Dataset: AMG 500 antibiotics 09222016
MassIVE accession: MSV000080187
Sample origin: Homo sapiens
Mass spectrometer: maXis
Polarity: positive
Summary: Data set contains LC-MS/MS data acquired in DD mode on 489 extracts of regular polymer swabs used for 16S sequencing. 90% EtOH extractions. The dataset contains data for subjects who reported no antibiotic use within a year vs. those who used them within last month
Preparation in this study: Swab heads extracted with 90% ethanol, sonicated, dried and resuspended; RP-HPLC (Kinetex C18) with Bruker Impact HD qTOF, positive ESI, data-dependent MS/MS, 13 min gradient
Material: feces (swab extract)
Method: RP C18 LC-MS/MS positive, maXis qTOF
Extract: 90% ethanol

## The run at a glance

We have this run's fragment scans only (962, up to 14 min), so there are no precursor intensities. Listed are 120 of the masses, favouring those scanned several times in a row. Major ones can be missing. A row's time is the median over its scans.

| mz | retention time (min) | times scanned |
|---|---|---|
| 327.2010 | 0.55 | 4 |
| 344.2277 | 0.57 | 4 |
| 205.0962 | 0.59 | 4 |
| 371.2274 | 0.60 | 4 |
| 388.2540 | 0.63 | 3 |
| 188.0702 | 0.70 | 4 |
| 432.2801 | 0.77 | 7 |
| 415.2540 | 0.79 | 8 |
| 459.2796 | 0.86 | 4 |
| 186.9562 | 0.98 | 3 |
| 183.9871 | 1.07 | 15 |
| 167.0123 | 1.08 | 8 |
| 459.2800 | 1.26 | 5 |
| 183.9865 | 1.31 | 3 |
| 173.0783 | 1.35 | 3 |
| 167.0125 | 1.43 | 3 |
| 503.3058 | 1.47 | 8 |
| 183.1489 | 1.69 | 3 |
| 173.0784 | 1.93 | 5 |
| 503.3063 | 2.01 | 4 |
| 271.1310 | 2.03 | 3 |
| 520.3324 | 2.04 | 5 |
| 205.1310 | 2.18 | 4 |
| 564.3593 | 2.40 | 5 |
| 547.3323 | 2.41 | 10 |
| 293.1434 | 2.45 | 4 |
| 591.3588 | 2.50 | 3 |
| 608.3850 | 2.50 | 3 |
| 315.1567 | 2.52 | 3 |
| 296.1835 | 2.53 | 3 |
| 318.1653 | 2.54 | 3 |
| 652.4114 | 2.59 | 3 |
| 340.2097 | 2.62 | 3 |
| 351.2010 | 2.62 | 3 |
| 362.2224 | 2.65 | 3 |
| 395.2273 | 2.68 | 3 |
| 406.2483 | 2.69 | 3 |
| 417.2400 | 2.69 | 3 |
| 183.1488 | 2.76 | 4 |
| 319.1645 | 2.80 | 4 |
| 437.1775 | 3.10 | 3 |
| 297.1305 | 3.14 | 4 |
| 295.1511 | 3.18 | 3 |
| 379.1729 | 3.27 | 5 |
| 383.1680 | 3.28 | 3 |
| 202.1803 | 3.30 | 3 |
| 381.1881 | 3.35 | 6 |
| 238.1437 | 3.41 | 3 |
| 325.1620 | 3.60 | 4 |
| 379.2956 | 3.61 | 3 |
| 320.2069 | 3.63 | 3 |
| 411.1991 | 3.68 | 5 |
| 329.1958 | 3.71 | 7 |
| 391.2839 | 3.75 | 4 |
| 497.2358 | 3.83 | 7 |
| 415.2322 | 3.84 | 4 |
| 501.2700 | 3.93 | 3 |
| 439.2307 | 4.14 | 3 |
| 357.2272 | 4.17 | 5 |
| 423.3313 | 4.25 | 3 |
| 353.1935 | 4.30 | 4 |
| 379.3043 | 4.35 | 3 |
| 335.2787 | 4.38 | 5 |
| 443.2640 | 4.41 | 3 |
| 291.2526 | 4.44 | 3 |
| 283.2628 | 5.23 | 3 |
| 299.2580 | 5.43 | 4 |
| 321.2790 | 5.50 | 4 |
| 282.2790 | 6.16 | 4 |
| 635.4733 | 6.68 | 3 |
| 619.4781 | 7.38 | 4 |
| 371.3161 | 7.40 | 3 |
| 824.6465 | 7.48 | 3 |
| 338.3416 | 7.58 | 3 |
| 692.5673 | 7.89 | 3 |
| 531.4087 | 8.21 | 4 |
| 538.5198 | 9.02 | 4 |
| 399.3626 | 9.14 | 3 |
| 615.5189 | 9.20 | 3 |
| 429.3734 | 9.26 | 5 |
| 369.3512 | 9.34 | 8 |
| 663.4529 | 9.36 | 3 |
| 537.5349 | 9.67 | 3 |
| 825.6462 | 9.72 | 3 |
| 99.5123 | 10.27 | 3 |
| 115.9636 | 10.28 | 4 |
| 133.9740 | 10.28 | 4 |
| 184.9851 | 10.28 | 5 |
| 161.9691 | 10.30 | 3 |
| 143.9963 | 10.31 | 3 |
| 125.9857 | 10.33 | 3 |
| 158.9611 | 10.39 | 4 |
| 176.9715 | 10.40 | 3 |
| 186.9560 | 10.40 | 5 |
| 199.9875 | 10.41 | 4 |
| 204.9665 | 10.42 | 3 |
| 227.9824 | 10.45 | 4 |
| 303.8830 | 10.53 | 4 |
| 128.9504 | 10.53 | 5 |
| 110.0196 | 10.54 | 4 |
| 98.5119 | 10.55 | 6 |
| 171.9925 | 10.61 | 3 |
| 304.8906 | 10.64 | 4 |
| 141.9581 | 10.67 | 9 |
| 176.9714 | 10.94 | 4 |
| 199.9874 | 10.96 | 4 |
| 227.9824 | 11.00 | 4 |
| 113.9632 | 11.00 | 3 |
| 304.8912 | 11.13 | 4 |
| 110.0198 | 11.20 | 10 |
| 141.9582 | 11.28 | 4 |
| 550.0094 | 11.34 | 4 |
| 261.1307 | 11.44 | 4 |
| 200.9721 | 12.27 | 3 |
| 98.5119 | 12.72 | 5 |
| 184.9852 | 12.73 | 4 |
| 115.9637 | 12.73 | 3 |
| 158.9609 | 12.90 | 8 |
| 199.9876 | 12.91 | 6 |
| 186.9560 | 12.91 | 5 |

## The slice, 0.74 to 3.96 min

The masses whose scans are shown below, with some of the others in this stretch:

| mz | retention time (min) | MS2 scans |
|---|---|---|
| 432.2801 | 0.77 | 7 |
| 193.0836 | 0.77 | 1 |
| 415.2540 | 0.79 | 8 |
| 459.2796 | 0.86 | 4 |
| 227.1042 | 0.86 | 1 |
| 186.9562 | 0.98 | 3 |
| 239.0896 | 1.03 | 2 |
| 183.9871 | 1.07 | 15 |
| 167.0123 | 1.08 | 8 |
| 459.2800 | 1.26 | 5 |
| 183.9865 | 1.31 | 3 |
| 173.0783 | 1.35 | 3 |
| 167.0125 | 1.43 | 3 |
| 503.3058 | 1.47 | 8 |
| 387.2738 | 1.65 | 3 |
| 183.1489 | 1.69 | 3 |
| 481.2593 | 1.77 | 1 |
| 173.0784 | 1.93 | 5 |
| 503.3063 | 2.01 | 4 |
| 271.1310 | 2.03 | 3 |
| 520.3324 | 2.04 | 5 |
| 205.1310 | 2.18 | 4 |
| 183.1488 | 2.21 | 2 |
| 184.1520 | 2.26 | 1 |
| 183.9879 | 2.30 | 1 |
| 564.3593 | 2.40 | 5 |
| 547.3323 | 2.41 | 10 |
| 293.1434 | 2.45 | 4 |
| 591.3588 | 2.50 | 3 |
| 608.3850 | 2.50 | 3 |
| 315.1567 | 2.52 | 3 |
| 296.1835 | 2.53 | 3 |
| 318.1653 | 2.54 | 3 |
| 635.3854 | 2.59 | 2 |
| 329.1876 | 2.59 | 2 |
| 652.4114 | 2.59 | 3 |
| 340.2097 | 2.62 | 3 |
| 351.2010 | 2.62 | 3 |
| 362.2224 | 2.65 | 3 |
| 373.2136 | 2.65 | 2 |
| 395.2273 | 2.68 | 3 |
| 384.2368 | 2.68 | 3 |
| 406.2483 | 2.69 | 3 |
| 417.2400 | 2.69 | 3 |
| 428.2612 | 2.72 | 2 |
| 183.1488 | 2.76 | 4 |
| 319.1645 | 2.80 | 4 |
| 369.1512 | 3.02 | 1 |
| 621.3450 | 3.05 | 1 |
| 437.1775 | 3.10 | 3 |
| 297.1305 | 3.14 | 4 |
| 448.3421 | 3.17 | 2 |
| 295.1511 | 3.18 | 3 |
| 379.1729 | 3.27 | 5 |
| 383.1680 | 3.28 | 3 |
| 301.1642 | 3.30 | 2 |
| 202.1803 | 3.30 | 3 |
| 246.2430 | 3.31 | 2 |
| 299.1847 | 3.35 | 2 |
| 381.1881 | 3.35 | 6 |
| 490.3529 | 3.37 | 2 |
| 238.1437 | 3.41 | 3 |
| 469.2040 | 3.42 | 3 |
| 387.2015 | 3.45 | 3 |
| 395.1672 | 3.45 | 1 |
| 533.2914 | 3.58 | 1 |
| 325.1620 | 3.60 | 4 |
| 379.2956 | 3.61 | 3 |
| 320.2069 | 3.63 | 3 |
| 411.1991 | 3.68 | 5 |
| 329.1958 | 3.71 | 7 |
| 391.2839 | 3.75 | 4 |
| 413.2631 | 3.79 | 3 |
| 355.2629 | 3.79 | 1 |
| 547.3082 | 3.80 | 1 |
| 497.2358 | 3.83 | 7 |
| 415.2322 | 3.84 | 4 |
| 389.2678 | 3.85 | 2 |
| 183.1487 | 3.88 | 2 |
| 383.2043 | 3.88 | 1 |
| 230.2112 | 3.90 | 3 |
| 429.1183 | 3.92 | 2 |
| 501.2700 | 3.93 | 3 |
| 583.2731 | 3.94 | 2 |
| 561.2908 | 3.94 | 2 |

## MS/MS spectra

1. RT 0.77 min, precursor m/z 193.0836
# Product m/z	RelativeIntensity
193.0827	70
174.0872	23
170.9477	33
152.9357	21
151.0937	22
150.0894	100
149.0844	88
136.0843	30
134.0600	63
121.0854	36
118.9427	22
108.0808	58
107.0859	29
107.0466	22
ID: Fragments with one fitting formula: 107.0859 C8H11+.

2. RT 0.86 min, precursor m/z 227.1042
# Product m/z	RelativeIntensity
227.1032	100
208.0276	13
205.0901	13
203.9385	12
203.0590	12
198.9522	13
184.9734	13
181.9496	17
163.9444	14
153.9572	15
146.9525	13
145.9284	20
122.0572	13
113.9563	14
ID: Tentative composition C13H16NaO2+. Another ion of the same compound would help confirm this. Much of the strong signal is not assigned to this ion.

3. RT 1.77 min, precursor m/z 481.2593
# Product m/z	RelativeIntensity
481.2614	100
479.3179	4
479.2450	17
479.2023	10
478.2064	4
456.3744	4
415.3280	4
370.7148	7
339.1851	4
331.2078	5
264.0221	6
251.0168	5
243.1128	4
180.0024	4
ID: Tentative composition C20H42NaO11+. Another ion of the same compound would help confirm this.

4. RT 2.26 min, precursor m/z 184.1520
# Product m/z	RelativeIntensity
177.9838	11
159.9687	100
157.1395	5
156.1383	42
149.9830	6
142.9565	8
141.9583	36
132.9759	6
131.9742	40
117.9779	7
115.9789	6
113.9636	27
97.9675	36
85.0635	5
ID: Tentative composition C10H19N2O+. What was isolated is the M+1 isotope of that ion.

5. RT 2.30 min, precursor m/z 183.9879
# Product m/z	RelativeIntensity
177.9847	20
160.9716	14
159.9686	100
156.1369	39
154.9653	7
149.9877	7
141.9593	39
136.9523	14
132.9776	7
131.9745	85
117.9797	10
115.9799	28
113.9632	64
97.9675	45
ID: Reads as inorganic or metal-containing ion. Estimated probability 0.80.

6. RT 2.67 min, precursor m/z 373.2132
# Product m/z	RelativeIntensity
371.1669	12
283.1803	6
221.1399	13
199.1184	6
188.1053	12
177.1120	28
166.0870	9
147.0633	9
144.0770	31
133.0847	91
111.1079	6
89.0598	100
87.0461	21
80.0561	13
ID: Probably not a sample metabolite as such: magnesium adduct ion, MgC11H33N4O8+. Estimated probability 0.58.

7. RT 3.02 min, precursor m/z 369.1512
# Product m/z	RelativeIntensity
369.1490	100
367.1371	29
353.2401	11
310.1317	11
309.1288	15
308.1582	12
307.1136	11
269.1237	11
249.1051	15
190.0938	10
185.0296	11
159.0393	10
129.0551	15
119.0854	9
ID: Tentative composition C16H26NaO8+. A better scan would help confirm this.

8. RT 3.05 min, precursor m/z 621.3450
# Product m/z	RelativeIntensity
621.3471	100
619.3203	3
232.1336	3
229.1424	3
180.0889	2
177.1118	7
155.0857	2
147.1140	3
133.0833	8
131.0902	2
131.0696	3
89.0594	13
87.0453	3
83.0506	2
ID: Fragments with one fitting formula: 155.0857 C12H11+, 89.0594 C4H9O2+.

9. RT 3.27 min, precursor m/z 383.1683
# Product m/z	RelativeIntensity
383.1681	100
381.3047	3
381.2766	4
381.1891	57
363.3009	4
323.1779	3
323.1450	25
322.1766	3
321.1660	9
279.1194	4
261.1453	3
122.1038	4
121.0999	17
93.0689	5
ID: C17H28NaO8+; most likely C17H28O8 as [M+Na]+. No structure assigned.

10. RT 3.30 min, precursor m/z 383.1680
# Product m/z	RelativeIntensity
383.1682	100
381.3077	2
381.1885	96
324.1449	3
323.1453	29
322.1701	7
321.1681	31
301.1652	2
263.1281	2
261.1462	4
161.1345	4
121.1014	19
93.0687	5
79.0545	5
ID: C17H28NaO8+; most likely C17H28O8 as [M+Na]+. No structure assigned.

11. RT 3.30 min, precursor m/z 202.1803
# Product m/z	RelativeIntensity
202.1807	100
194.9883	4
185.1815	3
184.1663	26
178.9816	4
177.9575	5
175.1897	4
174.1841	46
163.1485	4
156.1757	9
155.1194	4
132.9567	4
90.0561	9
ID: Ion formula C11H24NO2+; adduct and structure open. A better scan would help confirm this.

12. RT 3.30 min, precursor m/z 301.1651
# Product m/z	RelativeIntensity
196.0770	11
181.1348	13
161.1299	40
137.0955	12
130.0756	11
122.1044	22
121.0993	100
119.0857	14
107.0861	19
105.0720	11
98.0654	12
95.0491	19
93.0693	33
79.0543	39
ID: Tentative composition C15H25O6+. Much of the strong signal is not assigned to this ion.

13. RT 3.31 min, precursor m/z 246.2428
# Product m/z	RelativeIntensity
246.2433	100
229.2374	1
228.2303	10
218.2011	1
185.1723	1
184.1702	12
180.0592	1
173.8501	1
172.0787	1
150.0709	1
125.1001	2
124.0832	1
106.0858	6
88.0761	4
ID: Ion formula C14H32NO2+; adduct and structure open. A better scan would help confirm this. Estimated probability 0.98.
Peak formulas, by exact mass: 228.2303 = C14H30NO+ loss of H2O; 246.2433 = C14H32NO2+ precursor

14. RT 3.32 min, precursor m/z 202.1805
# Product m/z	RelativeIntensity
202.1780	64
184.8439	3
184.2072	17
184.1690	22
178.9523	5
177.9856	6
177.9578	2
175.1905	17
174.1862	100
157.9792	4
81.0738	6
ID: Ion formula C11H24NO2+; adduct and structure open. A better scan would help confirm this.

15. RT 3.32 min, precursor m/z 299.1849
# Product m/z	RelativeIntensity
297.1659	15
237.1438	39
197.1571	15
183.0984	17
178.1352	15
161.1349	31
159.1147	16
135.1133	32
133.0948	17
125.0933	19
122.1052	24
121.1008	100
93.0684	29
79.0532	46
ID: Tentative composition C16H27O5+. Much of the strong signal is not assigned to this ion.

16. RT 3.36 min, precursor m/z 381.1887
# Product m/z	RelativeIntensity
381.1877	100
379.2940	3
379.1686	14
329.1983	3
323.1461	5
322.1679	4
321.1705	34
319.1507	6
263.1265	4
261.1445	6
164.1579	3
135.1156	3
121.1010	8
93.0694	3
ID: Tentative composition C18H30NaO7+. Estimated probability 0.61.
Peak formulas, by exact mass: 93.0694 = C7H9+; 121.1010 = C9H13+; 135.1156 = C10H15+; 261.1445 = C14H22NaO3+ loss of C4H8O4; 263.1265 = C15H19O4+; 321.1705 = C18H25O5+; 381.1877 = C18H30NaO7+ precursor

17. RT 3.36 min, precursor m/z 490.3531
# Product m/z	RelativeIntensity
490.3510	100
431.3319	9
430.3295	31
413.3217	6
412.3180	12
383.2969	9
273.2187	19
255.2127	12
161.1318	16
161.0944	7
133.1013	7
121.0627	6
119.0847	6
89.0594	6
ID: Tentative composition C29H48NO5+. Estimated probability 0.87.
Peak formulas, by exact mass: 119.0847 = C9H11+; 133.1013 = C10H13+; 161.1318 = C12H17+; 273.2187 = C19H29O+; 412.3180 = C27H42NO2+ loss of C2H6O3; 430.3295 = C27H44NO3+ loss of C2H4O2; 490.3510 = C29H48NO5+ precursor
Chance of each structure for C29H47NO5 [M+H]+: 0.06 CC(=O)OC1CC2C3CCC4C(=O)C(O)CCC4(C)C3CCC2(C)C1C(C)C1NCC(C)CC1O; 0.04 CC(=O)OC1CC(CO)CNC12OC1CC3C4CCC5CC(O)CCC5(C)C4CCC3(C)C1C2C (in silico); 0.90 something else

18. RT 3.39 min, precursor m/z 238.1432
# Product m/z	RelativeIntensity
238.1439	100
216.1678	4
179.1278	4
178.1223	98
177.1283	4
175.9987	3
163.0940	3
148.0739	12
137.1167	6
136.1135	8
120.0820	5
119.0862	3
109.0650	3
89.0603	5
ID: C13H20NO3+; most likely C13H19NO3 as [M+H]+. No structure assigned. A better scan would help confirm this. Estimated probability 0.82.
Peak formulas, by exact mass: 178.1223 = C11H16NO+ loss of C2H4O2; 238.1439 = C13H20NO3+ precursor

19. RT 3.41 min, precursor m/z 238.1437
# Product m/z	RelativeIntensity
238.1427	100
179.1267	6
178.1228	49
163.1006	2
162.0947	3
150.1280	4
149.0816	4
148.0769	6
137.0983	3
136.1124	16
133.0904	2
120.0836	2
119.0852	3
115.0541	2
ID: C13H20NO3+; most likely C13H19NO3 as [M+H]+. No structure assigned. A better scan would help confirm this. Estimated probability 0.82.
Peak formulas, by exact mass: 115.0541 = C9H7+; 119.0852 = C9H11+ loss of C4H9NO3; 136.1124 = C9H14N+ loss of C4H6O3; 150.1280 = C10H16N+ loss of C3H4O3; 178.1228 = C11H16NO+ loss of C2H4O2; 238.1427 = C13H20NO3+ precursor

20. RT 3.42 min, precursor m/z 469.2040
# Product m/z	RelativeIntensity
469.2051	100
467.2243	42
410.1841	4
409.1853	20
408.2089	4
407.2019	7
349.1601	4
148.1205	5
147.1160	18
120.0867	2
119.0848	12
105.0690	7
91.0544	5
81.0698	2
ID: Tentative composition C21H34NaO10+. Another ion of the same compound would help confirm this. Estimated probability 0.76.
Peak formulas, by exact mass: 81.0698 = C6H9+; 91.0544 = C7H7+; 105.0690 = C8H9+; 119.0848 = C9H11+; 147.1160 = C11H15+; 349.1601 = C17H26NaO6+ loss of C4H8O4; 407.2019 = C20H32NaO7+ loss of CH2O3; 409.1853 = C21H29O8+; 469.2051 = C21H34NaO10+ precursor

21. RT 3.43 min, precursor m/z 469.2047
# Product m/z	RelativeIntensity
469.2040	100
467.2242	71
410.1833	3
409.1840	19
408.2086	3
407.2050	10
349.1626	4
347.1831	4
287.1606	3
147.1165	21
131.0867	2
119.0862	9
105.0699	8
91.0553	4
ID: Tentative composition C21H34NaO10+. Another ion of the same compound would help confirm this.

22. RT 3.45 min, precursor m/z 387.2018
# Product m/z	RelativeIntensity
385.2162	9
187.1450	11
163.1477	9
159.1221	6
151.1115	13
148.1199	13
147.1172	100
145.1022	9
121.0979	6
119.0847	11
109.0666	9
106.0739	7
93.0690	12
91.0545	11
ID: Tentatively Citroside A, CC(=O)C=C=C1C(C)(C)CC(O)CC1(C)OC1OC(CO)C(O)C(O)C1O or a related isomer (C19H30O8, [M+H]+). Estimated probability 0.68.
Peak formulas, by exact mass: 91.0545 = C7H7+; 93.0690 = C7H9+; 119.0847 = C9H11+; 147.1172 = C11H15+; 151.1115 = C10H15O+; 163.1477 = C12H19+

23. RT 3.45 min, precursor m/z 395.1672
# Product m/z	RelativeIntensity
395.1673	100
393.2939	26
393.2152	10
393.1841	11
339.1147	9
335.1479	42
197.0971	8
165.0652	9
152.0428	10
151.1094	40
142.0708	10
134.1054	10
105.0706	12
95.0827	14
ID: Tentative composition C18H28NaO8+.

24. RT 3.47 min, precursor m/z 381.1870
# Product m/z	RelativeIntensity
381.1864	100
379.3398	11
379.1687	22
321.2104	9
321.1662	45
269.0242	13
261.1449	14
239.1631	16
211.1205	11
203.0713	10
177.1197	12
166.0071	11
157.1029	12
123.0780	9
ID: Tentative composition C18H30NaO7+. A better scan would help confirm this.

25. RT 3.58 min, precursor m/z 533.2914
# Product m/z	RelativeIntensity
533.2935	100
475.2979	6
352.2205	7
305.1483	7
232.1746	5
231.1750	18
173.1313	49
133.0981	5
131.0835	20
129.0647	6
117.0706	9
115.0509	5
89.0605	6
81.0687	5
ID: Fragments with one fitting formula: 173.1313 C13H17+, 129.0647 C5H9N2O2+.

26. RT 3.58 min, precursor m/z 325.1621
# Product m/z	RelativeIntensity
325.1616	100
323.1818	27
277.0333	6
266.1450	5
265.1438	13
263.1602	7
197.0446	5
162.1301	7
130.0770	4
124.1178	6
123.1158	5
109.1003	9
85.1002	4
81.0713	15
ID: Tentative composition C15H26NaO6+.

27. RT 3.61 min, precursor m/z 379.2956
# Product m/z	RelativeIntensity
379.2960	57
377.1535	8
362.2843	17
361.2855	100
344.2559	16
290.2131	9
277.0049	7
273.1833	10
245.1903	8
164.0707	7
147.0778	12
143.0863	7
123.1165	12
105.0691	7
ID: Tentative composition C22H39N2O3+. Estimated probability 0.78.
Peak formulas, by exact mass: 105.0691 = C8H9+; 123.1165 = C9H15+; 164.0707 = C9H10NO2+; 245.1903 = C17H25O+ loss of C5H14N2O2; 344.2559 = C22H34NO2+ loss of H2O + NH3; 361.2855 = C22H37N2O2+ loss of H2O

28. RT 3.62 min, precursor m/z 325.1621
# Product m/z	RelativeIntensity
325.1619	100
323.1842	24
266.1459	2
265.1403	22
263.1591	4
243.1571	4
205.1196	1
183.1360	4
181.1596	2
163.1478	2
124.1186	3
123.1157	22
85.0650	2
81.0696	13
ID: C15H26NaO6+; most likely C15H26O6 as [M+Na]+. No structure assigned. Estimated probability 0.98.
Peak formulas, by exact mass: 81.0696 = C6H9+; 85.0650 = C5H9O+; 123.1157 = C9H15+; 163.1478 = C12H19+ loss of C3H7NaO6; 205.1196 = C11H18NaO2+ loss of C4H8O4; 263.1591 = C14H24NaO3+ loss of CH2O3; 265.1403 = C13H22NaO4+ loss of C2H4O2; 325.1619 = C15H26NaO6+ precursor
Chance of each structure for C15H26O6 [M+Na]+: 0.08 2,2-bis(acetyloxymethyl)heptyl acetate, CCCCCC(COC(C)=O)(COC(C)=O)COC(C)=O; 0.08 (3,6-diacetyloxy-2,4-dimethylheptyl) acetate, CC(=O)OCC(C)C(OC(C)=O)C(C)CC(C)OC(C)=O; 0.84 something else

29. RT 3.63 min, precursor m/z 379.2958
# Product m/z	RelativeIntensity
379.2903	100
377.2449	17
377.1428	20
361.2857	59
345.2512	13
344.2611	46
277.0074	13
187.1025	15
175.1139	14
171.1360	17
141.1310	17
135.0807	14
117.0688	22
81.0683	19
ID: Fragments with one fitting formula: 135.0807 C9H11O+, 117.0688 C9H9+.

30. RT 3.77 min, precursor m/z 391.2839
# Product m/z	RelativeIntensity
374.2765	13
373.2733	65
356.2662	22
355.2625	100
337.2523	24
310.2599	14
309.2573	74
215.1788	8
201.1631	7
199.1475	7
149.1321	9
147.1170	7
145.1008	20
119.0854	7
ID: Level 2: 12-Ketolithocholic acid | C24H38O4 | [M+H]+ | CC(CCC(=O)O)C1CCC2C3CCC4CC(O)CCC4(C)C3CC(=O)C12C.
Peak formulas, by exact mass: 119.0854 = C9H11+; 145.1008 = C11H13+; 147.1170 = C11H15+; 149.1321 = C11H17+; 199.1475 = C15H19+ loss of C9H20O4; 201.1631 = C15H21+ loss of C9H18O4; 215.1788 = C16H23+ loss of C8H16O4; 309.2573 = C23H33+; 337.2523 = C24H33O+ loss of 3 H2O; 355.2625 = C24H35O2+ loss of 2 H2O; 373.2733 = C24H37O3+ loss of H2O

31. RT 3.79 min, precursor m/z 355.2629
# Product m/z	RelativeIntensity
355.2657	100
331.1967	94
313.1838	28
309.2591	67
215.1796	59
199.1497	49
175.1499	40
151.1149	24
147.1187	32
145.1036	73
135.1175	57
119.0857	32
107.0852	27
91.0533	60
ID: Appears at about the same time as scan 30, and the two masses fit one molecule, C24H38O4, as [M+H]+ there and [M+H-2H2O]+ here. Without that clue: Fragments with one fitting formula: 119.0857 C9H11+, 107.0852 C8H11+, 91.0533 C7H7+.

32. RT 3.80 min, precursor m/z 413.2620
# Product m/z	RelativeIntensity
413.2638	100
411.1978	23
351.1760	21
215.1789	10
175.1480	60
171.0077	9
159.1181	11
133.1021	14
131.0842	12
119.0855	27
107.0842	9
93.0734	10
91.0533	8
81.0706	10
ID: Comes out with scan 30, and the two masses fit one molecule, C24H38O4, as [M+H]+ there and [M+Na]+ here. Without that clue: Fragments with one fitting formula: 119.0855 C9H11+, 91.0533 C7H7+, 81.0706 C6H9+.

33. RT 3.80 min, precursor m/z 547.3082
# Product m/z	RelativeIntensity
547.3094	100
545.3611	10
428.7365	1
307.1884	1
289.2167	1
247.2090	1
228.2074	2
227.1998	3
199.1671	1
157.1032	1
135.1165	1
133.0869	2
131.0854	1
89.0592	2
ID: Fragments with one fitting formula: 135.1165 C10H15+, 131.0854 C10H11+, 89.0592 C4H9O2+.

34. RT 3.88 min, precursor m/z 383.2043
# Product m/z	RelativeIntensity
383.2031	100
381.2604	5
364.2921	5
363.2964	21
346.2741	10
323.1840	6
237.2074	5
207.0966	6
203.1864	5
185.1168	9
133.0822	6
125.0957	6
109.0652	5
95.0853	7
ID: Fragments with one fitting formula: 109.0652 C7H9O+, 95.0853 C7H11+.

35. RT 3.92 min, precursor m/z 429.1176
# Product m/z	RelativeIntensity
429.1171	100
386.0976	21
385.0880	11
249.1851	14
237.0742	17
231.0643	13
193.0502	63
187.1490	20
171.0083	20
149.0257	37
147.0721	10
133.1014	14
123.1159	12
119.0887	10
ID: Tentative composition C22H21O9+.

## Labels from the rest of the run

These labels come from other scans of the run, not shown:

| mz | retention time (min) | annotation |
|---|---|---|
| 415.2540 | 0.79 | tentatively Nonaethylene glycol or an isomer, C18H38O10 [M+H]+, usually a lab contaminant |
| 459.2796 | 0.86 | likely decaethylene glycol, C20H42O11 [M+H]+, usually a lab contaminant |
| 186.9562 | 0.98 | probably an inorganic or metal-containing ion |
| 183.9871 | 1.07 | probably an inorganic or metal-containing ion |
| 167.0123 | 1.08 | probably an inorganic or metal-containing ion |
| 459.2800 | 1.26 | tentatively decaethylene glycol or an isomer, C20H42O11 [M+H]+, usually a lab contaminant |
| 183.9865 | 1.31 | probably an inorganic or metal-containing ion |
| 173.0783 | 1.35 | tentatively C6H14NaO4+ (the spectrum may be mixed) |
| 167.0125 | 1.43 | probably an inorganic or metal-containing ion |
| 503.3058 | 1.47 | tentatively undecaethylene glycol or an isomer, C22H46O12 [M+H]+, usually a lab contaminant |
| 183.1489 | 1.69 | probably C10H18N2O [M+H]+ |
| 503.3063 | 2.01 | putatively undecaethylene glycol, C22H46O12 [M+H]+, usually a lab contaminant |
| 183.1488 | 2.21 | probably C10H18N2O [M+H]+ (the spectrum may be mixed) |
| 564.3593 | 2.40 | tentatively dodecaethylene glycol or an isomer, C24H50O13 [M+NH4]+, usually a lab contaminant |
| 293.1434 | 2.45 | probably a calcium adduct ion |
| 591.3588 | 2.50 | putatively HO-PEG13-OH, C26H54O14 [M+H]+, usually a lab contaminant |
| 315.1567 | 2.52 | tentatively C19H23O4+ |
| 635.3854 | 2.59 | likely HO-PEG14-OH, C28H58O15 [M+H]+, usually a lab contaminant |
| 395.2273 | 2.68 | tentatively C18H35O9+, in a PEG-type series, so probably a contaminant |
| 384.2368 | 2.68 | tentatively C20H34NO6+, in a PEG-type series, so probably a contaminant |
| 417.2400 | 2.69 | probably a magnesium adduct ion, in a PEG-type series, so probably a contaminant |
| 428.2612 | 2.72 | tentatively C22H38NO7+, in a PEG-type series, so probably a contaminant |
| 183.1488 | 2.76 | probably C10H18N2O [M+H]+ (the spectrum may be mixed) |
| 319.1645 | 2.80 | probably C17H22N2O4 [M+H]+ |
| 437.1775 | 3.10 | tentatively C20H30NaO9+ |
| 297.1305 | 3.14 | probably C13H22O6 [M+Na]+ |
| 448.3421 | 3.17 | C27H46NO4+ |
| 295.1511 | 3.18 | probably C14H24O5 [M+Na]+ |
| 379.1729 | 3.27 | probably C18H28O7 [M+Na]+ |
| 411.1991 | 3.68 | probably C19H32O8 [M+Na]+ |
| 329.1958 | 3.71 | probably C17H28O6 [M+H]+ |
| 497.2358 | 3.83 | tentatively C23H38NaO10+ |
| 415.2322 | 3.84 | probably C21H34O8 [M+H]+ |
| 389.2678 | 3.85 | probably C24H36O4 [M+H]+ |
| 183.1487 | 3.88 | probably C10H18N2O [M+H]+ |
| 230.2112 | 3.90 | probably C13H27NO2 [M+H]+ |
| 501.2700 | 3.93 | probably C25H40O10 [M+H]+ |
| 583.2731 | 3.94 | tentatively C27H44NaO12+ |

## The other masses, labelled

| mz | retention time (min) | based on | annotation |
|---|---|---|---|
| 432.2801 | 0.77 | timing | probably [M+NH4]+ of the molecule that gives 415.2540 (tentatively Nonaethylene glycol or an isomer), usually a lab contaminant |
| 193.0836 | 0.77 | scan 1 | unassigned |
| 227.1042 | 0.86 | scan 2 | tentatively C13H16NaO2+ (the spectrum may be mixed) |
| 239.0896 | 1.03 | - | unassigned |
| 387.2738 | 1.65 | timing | probably [2M+Na]+ of the molecule that gives 183.1489 (C10H18N2O) |
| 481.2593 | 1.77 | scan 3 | tentatively C20H42NaO11+ |
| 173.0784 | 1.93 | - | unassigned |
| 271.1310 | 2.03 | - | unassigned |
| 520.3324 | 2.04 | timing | probably [M+NH4]+ of the molecule that gives 503.3063 (putatively undecaethylene glycol), usually a lab contaminant |
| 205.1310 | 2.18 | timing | probably [M+Na]+ of the molecule that gives 183.1488 (C10H18N2O) |
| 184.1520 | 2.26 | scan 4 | perhaps an isotope peak of C10H19N2O+ |
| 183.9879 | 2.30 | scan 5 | probably an inorganic or metal-containing ion |
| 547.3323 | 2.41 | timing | probably [M+H]+ of the molecule that gives 564.3593 (tentatively dodecaethylene glycol or an isomer), usually a lab contaminant |
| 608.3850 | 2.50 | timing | probably [M+NH4]+ of the molecule that gives 591.3588 (putatively HO-PEG13-OH), usually a lab contaminant |
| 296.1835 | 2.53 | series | probably an ethoxylated polymer, one of a series with steps of C2H4O |
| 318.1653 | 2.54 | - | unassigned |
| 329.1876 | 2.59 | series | probably an ethoxylated polymer, one of a series with steps of C2H4O |
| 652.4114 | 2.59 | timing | probably [M+NH4]+ of the molecule that gives 635.3854 (likely HO-PEG14-OH), usually a lab contaminant |
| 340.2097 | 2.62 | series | probably an ethoxylated polymer, one of a series with steps of C2H4O |
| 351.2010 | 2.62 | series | probably an ethoxylated polymer, one of a series with steps of C2H4O |
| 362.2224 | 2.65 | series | probably an ethoxylated polymer, one of a series with steps of C2H4O |
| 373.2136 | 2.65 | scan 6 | probably a magnesium adduct ion, in a PEG-type series, so probably a contaminant |
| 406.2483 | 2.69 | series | probably an ethoxylated polymer, one of a series with steps of C2H4O |
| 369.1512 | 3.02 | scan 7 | tentatively C16H26NaO8+ |
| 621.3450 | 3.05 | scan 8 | unassigned |
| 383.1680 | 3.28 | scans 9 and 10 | probably C17H28O8 [M+Na]+ |
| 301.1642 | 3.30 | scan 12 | tentatively C15H25O6+ (the spectrum may be mixed) |
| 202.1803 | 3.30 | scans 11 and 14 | probably C11H24NO2+ |
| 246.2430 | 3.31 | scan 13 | probably C14H32NO2+ |
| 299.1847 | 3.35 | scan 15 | tentatively C16H27O5+ (the spectrum may be mixed) |
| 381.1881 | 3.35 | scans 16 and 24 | tentatively C18H30NaO7+ |
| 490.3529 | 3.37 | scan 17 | tentatively C29H48NO5+ |
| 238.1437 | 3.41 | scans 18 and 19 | probably C13H19NO3 [M+H]+ |
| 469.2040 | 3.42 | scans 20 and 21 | tentatively C21H34NaO10+ |
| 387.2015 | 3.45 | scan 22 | tentatively Citroside A or an isomer, C19H30O8 [M+H]+ |
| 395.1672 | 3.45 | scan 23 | tentatively C18H28NaO8+ |
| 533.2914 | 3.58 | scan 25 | unassigned |
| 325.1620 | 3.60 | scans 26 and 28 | probably C15H26O6 [M+Na]+ |
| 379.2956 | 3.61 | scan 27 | tentatively C22H39N2O3+ |
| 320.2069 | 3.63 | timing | probably [M+NH4]+ of the molecule that gives 325.1620 (C15H26O6) |
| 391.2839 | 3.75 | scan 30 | putatively 12-Ketolithocholic acid, C24H38O4 [M+H]+ |
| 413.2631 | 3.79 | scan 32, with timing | probably [M+Na]+ of the molecule that gives 391.2839 (putatively 12-Ketolithocholic acid) |
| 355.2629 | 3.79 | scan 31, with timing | probably [M+H-2H2O]+ of the molecule that gives 391.2839 (putatively 12-Ketolithocholic acid) |
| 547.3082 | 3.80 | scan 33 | unassigned |
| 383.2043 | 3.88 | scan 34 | unassigned |
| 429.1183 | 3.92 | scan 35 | tentatively C22H21O9+ |
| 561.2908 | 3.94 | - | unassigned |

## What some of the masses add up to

- At 0.79 min, 2 masses probably come from one molecule, tentatively Nonaethylene glycol or an isomer (C18H38O10), usually a lab contaminant: 415.2540 [M+H]+ and 432.2801 [M+NH4]+.
- At 1.69 min, 2 masses probably come from one molecule, C10H18N2O: 183.1489 [M+H]+ and 387.2738 [2M+Na]+.
- At 2.01 min, 2 masses probably come from one molecule, putatively undecaethylene glycol (C22H46O12), usually a lab contaminant: 503.3063 [M+H]+ and 520.3324 [M+NH4]+.
- At 2.21 min, 2 masses probably come from one molecule, C10H18N2O: 183.1488 [M+H]+ and 205.1310 [M+Na]+.
- At 2.40 min, 2 masses probably come from one molecule, tentatively dodecaethylene glycol or an isomer (C24H50O13), usually a lab contaminant: 564.3593 [M+NH4]+ and 547.3323 [M+H]+.
- At 2.50 min, 2 masses probably come from one molecule, putatively HO-PEG13-OH (C26H54O14), usually a lab contaminant: 591.3588 [M+H]+ and 608.3850 [M+NH4]+.
- At 2.59 min, 2 masses probably come from one molecule, likely HO-PEG14-OH (C28H58O15), usually a lab contaminant: 635.3854 [M+H]+ and 652.4114 [M+NH4]+.
- At 3.60 min, 2 masses probably come from one molecule, C15H26O6: 325.1620 [M+Na]+ and 320.2069 [M+NH4]+.
- At 3.75 min, 3 masses probably come from one molecule, putatively 12-Ketolithocholic acid (C24H38O4): 391.2839 [M+H]+, 413.2631 [M+Na]+ and 355.2629 [M+H-2H2O]+.